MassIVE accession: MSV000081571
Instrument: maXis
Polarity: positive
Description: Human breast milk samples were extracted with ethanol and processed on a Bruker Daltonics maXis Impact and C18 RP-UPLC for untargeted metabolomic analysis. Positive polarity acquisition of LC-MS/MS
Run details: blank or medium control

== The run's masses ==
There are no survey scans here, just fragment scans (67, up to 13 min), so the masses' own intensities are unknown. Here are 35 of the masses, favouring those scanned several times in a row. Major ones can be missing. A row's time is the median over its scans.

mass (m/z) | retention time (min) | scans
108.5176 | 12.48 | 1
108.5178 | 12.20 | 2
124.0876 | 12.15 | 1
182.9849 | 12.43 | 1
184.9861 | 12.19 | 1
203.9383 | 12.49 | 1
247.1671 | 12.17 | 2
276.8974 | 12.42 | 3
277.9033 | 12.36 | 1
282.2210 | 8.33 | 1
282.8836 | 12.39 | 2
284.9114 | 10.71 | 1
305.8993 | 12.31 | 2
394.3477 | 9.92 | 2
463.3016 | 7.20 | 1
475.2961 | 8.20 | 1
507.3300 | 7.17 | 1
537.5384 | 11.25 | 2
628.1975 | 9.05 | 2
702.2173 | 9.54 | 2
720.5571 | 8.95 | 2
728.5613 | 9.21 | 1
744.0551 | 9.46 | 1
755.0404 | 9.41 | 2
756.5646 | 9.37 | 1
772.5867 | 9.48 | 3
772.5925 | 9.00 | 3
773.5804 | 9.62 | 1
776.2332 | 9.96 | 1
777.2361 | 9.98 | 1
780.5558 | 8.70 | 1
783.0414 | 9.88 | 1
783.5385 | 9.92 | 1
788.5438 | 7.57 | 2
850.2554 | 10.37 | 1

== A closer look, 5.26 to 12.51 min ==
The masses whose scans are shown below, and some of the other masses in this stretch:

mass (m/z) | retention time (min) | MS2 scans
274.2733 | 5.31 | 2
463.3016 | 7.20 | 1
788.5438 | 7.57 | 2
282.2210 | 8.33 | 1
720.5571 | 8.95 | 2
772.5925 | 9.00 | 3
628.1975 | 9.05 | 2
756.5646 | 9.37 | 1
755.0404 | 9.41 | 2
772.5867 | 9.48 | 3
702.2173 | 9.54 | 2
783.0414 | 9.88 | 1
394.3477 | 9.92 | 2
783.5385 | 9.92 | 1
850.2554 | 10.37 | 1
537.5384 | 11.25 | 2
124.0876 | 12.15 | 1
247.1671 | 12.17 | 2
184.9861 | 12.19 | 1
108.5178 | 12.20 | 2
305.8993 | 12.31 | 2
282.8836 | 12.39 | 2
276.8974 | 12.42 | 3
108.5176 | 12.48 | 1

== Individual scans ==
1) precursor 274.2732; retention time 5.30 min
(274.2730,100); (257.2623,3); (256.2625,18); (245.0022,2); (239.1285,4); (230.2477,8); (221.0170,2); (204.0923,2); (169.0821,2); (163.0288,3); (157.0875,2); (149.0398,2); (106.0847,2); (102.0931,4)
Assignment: Ion formula C16H36NO2+; adduct and structure open.
Assigned peaks: 274.2730: precursor | 256.2625: C16H34NO+ (H2O lost) | 230.2477: C14H32NO+ (C2H4O lost)
Ranked candidates: Palmitic acid, CCCCCCCCCCCCCCCC(=O)O as [M+NH4]+, p=0.22 | Lauryldiethanolamine, CCCCCCCCCCCCN(CCO)CCO as [M+H]+, p=0.09 | other, p=0.69

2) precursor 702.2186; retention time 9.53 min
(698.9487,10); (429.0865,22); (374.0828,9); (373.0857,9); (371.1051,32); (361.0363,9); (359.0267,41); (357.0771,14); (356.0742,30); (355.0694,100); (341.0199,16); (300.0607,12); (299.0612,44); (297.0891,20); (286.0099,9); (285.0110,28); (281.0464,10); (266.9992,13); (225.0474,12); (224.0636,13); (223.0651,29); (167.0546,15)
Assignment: Reads as siloxane background ion.

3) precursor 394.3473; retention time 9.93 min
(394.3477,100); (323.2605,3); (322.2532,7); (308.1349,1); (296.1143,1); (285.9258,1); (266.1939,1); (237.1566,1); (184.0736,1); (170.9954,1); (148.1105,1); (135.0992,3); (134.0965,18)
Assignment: C28H44N+; most likely C28H43N as [M+H]+. No structure assigned. Likely class: Benzene and substituted derivatives. A better scan would help confirm this.
Assigned peaks: 394.3477: precursor | 323.2605: C23H33N+• | 322.2532: C23H32N+ (C5H12 lost) | 134.0965: C9H12N+

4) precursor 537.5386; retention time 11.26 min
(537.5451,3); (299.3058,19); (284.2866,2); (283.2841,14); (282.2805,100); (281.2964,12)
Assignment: [M+H]+ of C34H68N2O2; probably N-[2-(hexadecanoylamino)ethyl]hexadecanamide, CCCCCCCCCCCCCCCC(=O)NCCNC(=O)CCCCCCCCCCCCCCC or a near isomer.
Assigned peaks: 299.3058: C18H39N2O+ | 282.2805: C18H36NO+ | 281.2964: C18H37N2+

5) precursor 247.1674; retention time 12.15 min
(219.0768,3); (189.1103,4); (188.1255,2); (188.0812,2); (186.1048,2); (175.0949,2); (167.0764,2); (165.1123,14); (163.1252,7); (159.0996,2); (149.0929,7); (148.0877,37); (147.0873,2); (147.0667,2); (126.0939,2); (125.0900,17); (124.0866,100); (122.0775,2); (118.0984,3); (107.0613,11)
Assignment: Ion formula C12H19N6+; adduct and structure open. A better scan would help confirm this.
Assigned peaks: 148.0877: C8H10N3+ (C4H9N3 lost) | 124.0866: C6H10N3+ (C6H9N3 lost) | 107.0613: C6H7N2+ (C6H12N4 lost)

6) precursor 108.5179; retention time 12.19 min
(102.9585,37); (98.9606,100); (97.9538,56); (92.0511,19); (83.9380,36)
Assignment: Reads as inorganic or metal-containing ion.

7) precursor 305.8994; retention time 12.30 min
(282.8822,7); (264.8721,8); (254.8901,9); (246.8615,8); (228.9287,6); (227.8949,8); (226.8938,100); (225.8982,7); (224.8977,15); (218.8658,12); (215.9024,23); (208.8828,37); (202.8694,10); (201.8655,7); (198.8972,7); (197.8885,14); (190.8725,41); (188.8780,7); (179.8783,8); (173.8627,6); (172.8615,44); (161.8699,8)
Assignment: Reads as inorganic or metal-containing ion.

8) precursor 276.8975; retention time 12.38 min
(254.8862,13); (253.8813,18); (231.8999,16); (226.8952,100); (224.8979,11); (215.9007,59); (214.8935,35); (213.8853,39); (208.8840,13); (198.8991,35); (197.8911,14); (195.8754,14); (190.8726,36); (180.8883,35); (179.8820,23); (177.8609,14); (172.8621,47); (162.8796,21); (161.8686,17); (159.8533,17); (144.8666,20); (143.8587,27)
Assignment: Reads as inorganic or metal-containing ion.

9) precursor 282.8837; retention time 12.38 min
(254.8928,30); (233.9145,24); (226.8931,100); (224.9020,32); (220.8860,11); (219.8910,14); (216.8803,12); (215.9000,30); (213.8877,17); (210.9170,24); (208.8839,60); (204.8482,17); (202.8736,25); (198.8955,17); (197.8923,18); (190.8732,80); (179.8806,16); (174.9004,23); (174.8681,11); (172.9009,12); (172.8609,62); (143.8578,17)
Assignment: Reads as inorganic or metal-containing ion.

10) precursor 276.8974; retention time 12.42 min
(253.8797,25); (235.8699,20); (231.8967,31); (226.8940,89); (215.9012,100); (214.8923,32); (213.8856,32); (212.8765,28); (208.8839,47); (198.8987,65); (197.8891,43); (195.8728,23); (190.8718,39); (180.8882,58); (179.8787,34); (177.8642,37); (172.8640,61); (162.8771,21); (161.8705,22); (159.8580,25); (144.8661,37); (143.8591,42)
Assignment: Reads as inorganic or metal-containing ion.

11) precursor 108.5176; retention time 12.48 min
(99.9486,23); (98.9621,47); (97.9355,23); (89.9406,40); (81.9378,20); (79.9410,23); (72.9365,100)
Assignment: Reads as inorganic or metal-containing ion.

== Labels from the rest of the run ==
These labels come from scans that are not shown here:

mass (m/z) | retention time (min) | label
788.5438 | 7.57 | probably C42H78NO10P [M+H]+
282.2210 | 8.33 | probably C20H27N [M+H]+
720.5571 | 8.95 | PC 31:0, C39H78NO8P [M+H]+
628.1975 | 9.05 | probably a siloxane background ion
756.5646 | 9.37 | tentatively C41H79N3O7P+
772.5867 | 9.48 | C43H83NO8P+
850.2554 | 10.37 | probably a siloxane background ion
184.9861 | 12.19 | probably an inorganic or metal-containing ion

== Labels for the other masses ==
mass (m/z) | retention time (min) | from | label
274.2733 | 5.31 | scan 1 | C16H36NO2+
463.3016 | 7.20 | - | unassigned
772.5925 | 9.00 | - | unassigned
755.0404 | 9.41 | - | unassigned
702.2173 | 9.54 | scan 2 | probably a siloxane background ion
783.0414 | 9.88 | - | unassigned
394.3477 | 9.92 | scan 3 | probably C28H43N [M+H]+
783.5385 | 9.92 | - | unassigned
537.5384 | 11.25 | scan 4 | likely N-[2-(hexadecanoylamino)ethyl]hexadecanamide or an isomer, C34H68N2O2 [M+H]+, usually a lab contaminant
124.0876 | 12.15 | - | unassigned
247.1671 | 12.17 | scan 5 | probably C12H19N6+
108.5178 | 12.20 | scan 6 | probably an inorganic or metal-containing ion
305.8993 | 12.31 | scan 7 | probably an inorganic or metal-containing ion
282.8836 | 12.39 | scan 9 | probably an inorganic or metal-containing ion
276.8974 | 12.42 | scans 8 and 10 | probably an inorganic or metal-containing ion
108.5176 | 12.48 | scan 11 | probably an inorganic or metal-containing ion